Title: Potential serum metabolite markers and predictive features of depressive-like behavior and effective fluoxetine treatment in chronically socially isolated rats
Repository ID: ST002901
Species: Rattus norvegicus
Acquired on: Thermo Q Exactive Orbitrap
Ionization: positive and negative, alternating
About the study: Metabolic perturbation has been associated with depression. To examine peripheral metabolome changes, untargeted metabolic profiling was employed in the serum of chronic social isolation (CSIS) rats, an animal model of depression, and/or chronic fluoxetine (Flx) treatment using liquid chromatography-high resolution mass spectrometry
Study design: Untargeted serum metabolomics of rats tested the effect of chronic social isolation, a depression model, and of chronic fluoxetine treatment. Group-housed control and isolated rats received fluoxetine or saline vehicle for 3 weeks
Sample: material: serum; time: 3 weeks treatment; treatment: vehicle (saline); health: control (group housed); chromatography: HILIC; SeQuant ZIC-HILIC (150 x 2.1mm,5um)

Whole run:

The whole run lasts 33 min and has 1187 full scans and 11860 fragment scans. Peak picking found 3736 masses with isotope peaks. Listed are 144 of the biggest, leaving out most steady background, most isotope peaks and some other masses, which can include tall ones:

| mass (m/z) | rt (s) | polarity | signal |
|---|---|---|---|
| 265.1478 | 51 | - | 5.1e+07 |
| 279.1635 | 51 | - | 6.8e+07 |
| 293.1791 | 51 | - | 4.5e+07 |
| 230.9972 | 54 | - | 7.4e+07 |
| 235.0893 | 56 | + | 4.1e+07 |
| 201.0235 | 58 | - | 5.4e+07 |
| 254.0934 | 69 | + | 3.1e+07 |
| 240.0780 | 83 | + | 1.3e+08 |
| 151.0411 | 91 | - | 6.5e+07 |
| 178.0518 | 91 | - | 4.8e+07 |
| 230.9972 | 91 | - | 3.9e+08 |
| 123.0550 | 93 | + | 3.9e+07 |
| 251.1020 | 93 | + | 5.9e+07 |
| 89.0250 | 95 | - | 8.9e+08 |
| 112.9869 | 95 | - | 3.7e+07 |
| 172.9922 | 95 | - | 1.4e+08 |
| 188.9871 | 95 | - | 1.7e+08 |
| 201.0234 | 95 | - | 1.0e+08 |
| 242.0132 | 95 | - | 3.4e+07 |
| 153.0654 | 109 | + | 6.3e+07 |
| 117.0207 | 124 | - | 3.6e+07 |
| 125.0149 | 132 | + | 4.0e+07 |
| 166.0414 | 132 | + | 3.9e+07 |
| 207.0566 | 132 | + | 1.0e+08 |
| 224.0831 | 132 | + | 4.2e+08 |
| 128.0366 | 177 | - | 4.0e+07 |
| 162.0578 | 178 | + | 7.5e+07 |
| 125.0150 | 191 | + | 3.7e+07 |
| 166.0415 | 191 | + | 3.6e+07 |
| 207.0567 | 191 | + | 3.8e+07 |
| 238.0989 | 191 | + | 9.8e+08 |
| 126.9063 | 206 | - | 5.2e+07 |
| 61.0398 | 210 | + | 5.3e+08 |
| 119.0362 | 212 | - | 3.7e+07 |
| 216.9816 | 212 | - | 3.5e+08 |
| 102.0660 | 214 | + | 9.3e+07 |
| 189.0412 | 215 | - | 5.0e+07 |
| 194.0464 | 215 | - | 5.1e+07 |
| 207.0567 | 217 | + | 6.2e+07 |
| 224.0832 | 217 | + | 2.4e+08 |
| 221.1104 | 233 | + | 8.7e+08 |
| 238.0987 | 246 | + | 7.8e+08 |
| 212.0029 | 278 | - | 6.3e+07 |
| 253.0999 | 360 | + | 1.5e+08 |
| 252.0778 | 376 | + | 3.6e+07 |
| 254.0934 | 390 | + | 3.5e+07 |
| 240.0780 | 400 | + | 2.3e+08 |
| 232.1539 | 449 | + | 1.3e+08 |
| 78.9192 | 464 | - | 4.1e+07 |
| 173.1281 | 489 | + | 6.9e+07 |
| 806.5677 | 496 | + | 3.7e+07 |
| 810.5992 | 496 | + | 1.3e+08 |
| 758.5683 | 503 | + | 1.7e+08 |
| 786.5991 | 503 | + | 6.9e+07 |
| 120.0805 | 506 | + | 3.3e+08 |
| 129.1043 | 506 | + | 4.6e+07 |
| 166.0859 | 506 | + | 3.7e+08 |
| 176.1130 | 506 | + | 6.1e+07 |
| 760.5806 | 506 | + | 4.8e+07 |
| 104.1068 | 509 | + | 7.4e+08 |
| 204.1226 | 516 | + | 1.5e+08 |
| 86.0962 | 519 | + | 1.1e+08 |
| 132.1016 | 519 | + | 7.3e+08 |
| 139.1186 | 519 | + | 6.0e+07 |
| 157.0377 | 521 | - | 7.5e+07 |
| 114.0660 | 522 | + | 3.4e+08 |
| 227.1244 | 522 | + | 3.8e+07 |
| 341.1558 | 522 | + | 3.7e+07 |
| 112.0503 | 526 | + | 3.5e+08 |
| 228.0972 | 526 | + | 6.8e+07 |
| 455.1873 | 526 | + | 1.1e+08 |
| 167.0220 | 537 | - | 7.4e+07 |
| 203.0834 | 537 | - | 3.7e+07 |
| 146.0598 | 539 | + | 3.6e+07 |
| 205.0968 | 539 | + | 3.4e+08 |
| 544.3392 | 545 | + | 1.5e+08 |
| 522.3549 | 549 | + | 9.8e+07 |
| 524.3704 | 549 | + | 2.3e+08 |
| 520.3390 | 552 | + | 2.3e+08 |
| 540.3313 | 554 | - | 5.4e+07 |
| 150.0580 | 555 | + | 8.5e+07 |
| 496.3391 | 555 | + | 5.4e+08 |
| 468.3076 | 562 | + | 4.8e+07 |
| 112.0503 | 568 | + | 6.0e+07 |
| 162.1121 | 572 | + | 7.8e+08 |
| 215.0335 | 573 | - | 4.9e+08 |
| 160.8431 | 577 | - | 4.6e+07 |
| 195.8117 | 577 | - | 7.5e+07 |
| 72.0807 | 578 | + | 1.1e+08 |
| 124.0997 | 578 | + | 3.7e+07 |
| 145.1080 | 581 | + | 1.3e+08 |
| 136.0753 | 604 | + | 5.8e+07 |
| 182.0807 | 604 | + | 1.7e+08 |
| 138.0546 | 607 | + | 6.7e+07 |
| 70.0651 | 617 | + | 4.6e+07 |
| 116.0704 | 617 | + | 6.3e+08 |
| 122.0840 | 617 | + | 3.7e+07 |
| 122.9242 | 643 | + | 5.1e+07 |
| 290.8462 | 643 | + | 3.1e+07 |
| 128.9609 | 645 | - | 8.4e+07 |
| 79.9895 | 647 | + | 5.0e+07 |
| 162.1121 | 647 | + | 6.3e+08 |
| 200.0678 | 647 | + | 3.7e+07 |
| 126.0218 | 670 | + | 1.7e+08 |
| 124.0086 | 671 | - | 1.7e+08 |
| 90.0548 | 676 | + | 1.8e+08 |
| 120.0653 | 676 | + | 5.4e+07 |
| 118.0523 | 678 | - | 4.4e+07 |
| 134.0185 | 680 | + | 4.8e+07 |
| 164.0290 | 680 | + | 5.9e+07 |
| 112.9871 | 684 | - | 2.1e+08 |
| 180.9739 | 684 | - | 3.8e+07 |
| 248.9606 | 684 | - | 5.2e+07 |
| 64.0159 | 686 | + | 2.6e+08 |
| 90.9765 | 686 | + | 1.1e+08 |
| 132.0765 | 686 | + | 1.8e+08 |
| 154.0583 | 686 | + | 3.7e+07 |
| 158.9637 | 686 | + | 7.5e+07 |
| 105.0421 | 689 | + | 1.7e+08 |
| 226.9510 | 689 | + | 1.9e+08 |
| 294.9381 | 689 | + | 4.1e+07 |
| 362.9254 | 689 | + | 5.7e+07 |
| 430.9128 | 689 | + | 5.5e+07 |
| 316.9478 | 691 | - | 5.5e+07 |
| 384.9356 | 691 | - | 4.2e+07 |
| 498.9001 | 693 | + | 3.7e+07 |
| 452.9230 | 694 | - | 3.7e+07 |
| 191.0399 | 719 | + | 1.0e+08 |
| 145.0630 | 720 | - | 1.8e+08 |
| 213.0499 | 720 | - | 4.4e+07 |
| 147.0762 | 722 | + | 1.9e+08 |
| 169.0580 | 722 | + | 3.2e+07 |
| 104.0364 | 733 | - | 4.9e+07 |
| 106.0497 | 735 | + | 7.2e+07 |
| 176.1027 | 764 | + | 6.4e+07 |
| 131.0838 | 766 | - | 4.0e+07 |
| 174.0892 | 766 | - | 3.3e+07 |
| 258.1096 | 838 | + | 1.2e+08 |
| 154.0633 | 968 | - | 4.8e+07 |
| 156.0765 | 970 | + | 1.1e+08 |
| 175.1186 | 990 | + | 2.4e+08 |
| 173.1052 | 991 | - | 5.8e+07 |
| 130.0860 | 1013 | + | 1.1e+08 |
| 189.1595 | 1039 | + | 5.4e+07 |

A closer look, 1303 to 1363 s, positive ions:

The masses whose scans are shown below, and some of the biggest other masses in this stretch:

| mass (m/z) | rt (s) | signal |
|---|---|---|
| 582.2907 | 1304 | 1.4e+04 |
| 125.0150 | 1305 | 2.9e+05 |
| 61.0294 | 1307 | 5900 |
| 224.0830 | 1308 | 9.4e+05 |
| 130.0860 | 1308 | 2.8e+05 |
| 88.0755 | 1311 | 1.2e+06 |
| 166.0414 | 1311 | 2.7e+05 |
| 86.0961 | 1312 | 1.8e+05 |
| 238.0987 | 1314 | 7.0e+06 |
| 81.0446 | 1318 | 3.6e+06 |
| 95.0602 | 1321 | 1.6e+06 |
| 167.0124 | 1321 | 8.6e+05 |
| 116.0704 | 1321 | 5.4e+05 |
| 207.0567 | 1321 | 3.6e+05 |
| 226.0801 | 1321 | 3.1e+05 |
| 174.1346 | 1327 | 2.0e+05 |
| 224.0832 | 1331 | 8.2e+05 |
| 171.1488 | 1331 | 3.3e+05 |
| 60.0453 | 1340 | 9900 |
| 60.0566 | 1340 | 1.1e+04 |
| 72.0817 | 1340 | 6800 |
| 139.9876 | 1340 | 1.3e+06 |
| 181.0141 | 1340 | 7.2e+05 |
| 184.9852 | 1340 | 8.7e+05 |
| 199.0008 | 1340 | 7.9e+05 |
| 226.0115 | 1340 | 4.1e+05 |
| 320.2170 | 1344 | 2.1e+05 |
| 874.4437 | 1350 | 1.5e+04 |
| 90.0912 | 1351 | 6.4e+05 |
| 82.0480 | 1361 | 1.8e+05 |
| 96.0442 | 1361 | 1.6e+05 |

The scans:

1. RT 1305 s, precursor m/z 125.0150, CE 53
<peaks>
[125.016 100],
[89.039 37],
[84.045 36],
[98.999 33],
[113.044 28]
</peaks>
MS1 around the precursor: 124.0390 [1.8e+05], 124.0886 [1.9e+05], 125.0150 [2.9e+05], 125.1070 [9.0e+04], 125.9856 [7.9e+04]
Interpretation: Ion formula C7H6Cl+; adduct and structure open. Possibly formed in the source.
Peak assignments:
m/z 89.039 C7H5+
m/z 98.999 C5H4Cl+
m/z 125.016 precursor

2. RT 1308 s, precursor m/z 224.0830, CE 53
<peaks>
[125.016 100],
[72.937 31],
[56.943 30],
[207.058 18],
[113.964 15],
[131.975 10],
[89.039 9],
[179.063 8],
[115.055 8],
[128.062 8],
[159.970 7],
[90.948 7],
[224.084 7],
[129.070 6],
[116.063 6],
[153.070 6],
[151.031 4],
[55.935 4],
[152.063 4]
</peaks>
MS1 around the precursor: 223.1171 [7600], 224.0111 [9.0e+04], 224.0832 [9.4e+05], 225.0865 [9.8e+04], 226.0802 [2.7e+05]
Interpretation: Ion formula C12H15ClNO+; adduct and structure open. Class: Benzene and substituted derivatives.
Peak assignments:
m/z 89.039 C7H5+
m/z 115.055 C9H7+
m/z 125.016 C7H6Cl+
m/z 129.070 C10H9+
m/z 151.031 C9H8Cl+
m/z 179.063 C11H12Cl+
m/z 207.058 C12H12ClO+
m/z 224.084 precursor

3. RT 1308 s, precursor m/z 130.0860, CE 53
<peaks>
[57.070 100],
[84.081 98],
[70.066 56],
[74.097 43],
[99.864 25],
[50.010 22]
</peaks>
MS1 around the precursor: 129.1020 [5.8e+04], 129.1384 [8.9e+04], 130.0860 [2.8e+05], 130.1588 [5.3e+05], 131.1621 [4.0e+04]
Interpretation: Likely formula C6H11NO2 ([M+H]+, ion C6H12NO2+).
Peak assignments:
m/z 57.070 C4H9+
m/z 70.066 C4H8N+
m/z 74.097 C4H12N+
m/z 84.081 C5H10N+
Structure candidates for C6H11NO2 [M+H]+, most likely first:
2-iminohexanoic acid, CCCCC(=N)C(=O)O (0.04)
2-imino-3-methylpentanoic acid, CCC(C)C(=N)C(=O)O (0.04)
Pipecolic acid, O=C(O)C1CCCCN1 (0.03)
something else (0.89)

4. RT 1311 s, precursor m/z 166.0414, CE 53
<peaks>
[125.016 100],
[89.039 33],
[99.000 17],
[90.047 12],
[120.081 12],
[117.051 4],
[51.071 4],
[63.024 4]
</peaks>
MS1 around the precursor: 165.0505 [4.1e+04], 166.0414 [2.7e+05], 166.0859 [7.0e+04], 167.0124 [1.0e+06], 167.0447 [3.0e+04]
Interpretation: Ion formula C9H9ClN+; adduct and structure open. Class: Benzene and substituted derivatives.
Peak assignments:
m/z 63.024 C5H3+
m/z 89.039 C7H5+
m/z 90.047 C7H6+•
m/z 99.000 C5H4Cl+
m/z 125.016 C7H6Cl+

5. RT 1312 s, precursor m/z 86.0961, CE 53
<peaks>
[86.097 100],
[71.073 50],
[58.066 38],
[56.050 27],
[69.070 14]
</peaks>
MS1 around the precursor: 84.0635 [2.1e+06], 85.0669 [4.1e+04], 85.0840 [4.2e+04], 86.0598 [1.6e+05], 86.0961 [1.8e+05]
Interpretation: Ion formula C5H12N+; adduct and structure open. Class: Organonitrogen compounds.
Peak assignments:
m/z 56.050 C3H6N+
m/z 58.066 C3H8N+
m/z 69.070 C5H9+
m/z 86.097 precursor

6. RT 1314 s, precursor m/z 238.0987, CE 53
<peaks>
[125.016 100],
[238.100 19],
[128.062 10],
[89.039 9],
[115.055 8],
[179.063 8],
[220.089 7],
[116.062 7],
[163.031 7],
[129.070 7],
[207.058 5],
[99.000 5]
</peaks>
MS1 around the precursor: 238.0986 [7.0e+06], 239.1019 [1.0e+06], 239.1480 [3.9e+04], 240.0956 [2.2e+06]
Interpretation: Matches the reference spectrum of Ketamine. Formula C13H16ClNO, ion [M+H]+, structure CNC1(c2ccccc2Cl)CCCCC1=O. Stereochemistry is not determined. Belongs to Benzenoids > Benzene and substituted derivatives.
Peak assignments:
m/z 89.039 C7H5+
m/z 99.000 C5H4Cl+
m/z 115.055 C9H7+
m/z 125.016 C7H6Cl+ chlorobenzyl
m/z 128.062 C10H8+•
m/z 129.070 C10H9+
m/z 163.031 C10H8Cl+
m/z 238.100 precursor

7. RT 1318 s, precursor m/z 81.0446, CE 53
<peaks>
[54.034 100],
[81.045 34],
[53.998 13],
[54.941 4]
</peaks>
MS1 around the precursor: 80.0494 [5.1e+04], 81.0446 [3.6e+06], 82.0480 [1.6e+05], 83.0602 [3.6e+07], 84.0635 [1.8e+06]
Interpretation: Likely formula C4H4N2 ([M+H]+, ion C4H5N2+).
Peak assignments:
m/z 54.034 C3H4N+
m/z 81.045 precursor
Structure candidates for C4H4N2 [M+H]+, most likely first:
Pyrimidine, c1cncnc1 (0.37)
Pyrazine, c1cnccn1 (0.27)
Pyridazine, c1ccnnc1 (0.10)
something else (0.26)

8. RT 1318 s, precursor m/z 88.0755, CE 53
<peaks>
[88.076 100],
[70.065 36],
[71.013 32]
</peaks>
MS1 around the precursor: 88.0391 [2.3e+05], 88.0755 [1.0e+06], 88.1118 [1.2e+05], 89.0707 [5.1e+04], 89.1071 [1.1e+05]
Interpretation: Likely formula C4H9NO ([M+H]+, ion C4H10NO+).
Peak assignments:
m/z 70.065 C4H8N+
m/z 88.076 precursor
Structure candidates for C4H9NO [M+H]+, most likely first:
2-(1-Aziridinyl)ethanol, OCCN1CC1 (0.17)
pyrrolidin-3-ol, OC1CCNC1 (0.06)
Morpholine, C1COCCN1 (0.06)
3-aminobutan-2-one, CC(=O)C(C)N (0.04)
something else (0.67)

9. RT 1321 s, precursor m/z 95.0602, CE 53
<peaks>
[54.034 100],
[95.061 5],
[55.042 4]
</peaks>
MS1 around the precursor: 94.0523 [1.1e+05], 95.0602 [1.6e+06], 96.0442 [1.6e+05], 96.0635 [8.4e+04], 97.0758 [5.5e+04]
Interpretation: Ion formula C5H7N2+; adduct and structure open.
Peak assignments:
m/z 54.034 C3H4N+
m/z 95.061 precursor

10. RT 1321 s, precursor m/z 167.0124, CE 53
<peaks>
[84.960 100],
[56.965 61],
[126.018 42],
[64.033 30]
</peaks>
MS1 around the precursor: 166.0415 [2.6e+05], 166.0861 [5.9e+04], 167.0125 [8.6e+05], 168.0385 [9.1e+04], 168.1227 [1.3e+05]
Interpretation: Reads as inorganic or metal-containing ion. A better scan would help confirm this.

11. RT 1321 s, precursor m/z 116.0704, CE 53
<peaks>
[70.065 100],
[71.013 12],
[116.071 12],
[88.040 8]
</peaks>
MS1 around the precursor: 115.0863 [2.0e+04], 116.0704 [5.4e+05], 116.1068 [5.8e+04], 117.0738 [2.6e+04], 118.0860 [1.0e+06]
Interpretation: [M+H]+ of C5H9NO2; best candidate, uncertain: Proline, O=C(O)C1CCCN1. Class: Carboxylic acids and derivatives.
Peak assignments:
m/z 70.065 C4H8N+
m/z 71.013 C3H3O2+
m/z 88.040 C3H6NO2+
m/z 116.071 precursor
Structure candidates for C5H9NO2 [M+H]+, most likely first:
Proline, O=C(O)C1CCCN1 (0.59)
something else (0.41)

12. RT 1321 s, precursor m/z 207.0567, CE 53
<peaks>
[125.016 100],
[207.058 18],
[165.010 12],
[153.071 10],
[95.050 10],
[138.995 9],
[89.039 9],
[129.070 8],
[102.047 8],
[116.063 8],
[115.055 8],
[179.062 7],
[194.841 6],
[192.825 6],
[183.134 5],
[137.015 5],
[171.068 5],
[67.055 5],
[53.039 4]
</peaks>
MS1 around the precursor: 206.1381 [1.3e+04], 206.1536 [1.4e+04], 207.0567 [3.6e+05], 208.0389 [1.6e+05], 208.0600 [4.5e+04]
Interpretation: Ion formula C12H12ClO+; adduct and structure open.
Peak assignments:
m/z 53.039 C4H5+
m/z 67.055 C5H7+
m/z 89.039 C7H5+
m/z 95.050 C6H7O+
m/z 115.055 C9H7+
m/z 125.016 C7H6Cl+
m/z 129.070 C10H9+
m/z 137.015 C8H6Cl+
m/z 138.995 C7H4ClO+
m/z 153.071 C12H9+
m/z 165.010 C9H6ClO+
m/z 179.062 C11H12Cl+
m/z 207.058 precursor
Structure candidates for C12H13ClO2 [M+H-H2O]+, most likely first:
2-(2-chlorophenyl)-2-hydroxycyclohexan-1-one, O=C1CCCCC1(O)c1ccccc1Cl (0.15)
something else (0.85)

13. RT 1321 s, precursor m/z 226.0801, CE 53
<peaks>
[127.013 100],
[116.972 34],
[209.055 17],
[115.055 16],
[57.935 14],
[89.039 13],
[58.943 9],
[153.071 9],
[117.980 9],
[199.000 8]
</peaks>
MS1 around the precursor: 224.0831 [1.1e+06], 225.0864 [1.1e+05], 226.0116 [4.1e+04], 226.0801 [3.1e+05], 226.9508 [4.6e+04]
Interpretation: Ion formula C12H15ClNO+; adduct and structure open. The selected precursor is its M+2 isotope peak.

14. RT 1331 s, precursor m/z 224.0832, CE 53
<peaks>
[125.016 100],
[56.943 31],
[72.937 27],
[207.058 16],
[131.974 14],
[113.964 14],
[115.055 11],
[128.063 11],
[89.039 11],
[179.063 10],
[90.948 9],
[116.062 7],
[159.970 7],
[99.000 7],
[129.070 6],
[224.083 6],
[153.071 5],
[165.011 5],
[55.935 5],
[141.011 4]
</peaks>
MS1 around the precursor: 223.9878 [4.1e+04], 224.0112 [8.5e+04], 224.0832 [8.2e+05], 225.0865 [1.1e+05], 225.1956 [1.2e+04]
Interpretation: Ion formula C12H15ClNO+; adduct and structure open. Class: Benzene and substituted derivatives.
Peak assignments:
m/z 89.039 C7H5+
m/z 99.000 C5H4Cl+
m/z 115.055 C9H7+
m/z 125.016 C7H6Cl+
m/z 128.063 C10H8+•
m/z 129.070 C10H9+
m/z 141.011 C7H6ClO+
m/z 165.011 C9H6ClO+
m/z 179.063 C11H12Cl+
m/z 207.058 C12H12ClO+
m/z 224.083 precursor

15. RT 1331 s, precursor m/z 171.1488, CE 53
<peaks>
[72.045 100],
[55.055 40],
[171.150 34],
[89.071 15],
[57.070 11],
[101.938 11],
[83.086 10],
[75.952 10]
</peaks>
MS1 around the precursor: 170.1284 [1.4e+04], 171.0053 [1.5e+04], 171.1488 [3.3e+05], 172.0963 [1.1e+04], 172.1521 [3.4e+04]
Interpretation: Likely formula C9H18N2O ([M+H]+, ion C9H19N2O+).
Peak assignments:
m/z 55.055 C4H7+
m/z 57.070 C4H9+
m/z 72.045 C3H6NO+
m/z 83.086 C6H11+
m/z 89.071 C3H9N2O+
m/z 171.150 precursor
Structure candidates for C9H18N2O [M+H]+, most likely first:
3-Cyclohexyl-1,1-dimethylurea, CN(C)C(=O)NC1CCCCC1 (0.39)
something else (0.61)

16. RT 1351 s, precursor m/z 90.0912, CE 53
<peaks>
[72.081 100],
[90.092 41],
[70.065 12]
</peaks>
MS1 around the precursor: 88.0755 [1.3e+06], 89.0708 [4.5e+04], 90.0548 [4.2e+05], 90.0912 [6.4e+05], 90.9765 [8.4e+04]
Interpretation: [M+H]+ of C4H11NO; a weak lead is Dimethylethanolamine, CN(C)CCO or something close to it. Class: Organonitrogen compounds.
Peak assignments:
m/z 72.081 C4H10N+
m/z 90.092 precursor
Structure candidates for C4H11NO [M+H]+, most likely first:
Dimethylethanolamine, CN(C)CCO (0.45)
something else (0.55)

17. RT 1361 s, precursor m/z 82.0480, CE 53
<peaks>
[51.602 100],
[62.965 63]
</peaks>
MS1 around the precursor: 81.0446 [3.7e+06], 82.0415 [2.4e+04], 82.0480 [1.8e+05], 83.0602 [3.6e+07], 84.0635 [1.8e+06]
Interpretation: Tentative composition C4H5N2+. The selected precursor is its M+1 isotope peak.

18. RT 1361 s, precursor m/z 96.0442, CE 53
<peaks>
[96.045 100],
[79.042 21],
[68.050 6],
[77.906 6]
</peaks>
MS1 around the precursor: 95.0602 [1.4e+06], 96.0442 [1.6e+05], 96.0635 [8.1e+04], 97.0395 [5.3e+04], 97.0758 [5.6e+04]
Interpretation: Likely formula C5H5NO ([M+H]+, ion C5H6NO+).
Peak assignments:
m/z 68.050 C4H6N+
m/z 79.042 C5H5N+•
m/z 96.045 precursor
Structure candidates for C5H5NO [M+H]+, most likely first:
Pyridine-N-oxide, [O-][n+]1ccccc1 (0.37)
[O-]C1C=CC=[N+]=C1 (0.06)
3H-pyrrole-5-carbaldehyde, O=CC1=CCC=N1 (0.06)
something else (0.51)

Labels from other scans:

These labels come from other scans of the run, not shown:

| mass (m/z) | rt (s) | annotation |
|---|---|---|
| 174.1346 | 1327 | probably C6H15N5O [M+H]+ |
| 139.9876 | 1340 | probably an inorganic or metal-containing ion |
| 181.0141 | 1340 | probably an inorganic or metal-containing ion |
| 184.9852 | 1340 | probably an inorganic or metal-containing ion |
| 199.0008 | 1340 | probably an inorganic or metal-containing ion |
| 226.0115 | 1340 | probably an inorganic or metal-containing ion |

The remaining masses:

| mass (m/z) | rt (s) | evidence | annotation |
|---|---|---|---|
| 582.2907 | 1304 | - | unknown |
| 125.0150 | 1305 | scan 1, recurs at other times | probably C7H6Cl+ (perhaps background, or a peak's tail) |
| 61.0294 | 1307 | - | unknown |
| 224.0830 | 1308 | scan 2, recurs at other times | C12H15ClNO+ (perhaps background, or a peak's tail) |
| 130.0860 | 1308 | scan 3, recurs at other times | probably C6H11NO2 [M+H]+ (perhaps background, or a peak's tail) |
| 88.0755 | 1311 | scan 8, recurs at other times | probably C4H9NO [M+H]+ (perhaps background, or a peak's tail) |
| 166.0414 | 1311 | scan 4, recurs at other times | C9H9ClN+ (perhaps background, or a peak's tail) |
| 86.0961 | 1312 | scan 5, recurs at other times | C5H12N+ (perhaps background, or a peak's tail) |
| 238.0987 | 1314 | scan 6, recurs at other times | putatively Ketamine, C13H16ClNO [M+H]+ (perhaps background, or a peak's tail) |
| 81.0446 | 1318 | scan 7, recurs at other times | probably C4H4N2 [M+H]+ (perhaps background, or a peak's tail) |
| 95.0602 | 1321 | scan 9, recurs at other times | C5H7N2+ (perhaps background, or a peak's tail) |
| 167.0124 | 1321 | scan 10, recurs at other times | probably an inorganic or metal-containing ion (perhaps background, or a peak's tail) |
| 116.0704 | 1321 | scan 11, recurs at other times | tentatively Proline, C5H9NO2 [M+H]+ (perhaps background, or a peak's tail) |
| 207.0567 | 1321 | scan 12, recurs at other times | C12H12ClO+ (perhaps background, or a peak's tail) |
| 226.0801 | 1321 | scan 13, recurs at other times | perhaps an isotope peak of C12H15ClNO+ (perhaps background, or a peak's tail) |
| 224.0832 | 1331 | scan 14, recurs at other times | C12H15ClNO+ (perhaps background, or a peak's tail) |
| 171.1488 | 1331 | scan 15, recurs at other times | probably C9H18N2O [M+H]+ (perhaps background, or a peak's tail) |
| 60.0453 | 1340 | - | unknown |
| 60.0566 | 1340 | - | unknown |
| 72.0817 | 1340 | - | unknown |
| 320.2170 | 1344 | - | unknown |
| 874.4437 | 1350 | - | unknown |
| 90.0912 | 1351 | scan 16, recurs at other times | tentatively Dimethylethanolamine or an isomer, C4H11NO [M+H]+ (perhaps background, or a peak's tail) |
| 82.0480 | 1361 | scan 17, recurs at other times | perhaps an isotope peak of C4H5N2+ (perhaps background, or a peak's tail) |
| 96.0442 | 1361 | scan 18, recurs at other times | probably C5H5NO [M+H]+ (perhaps background, or a peak's tail) |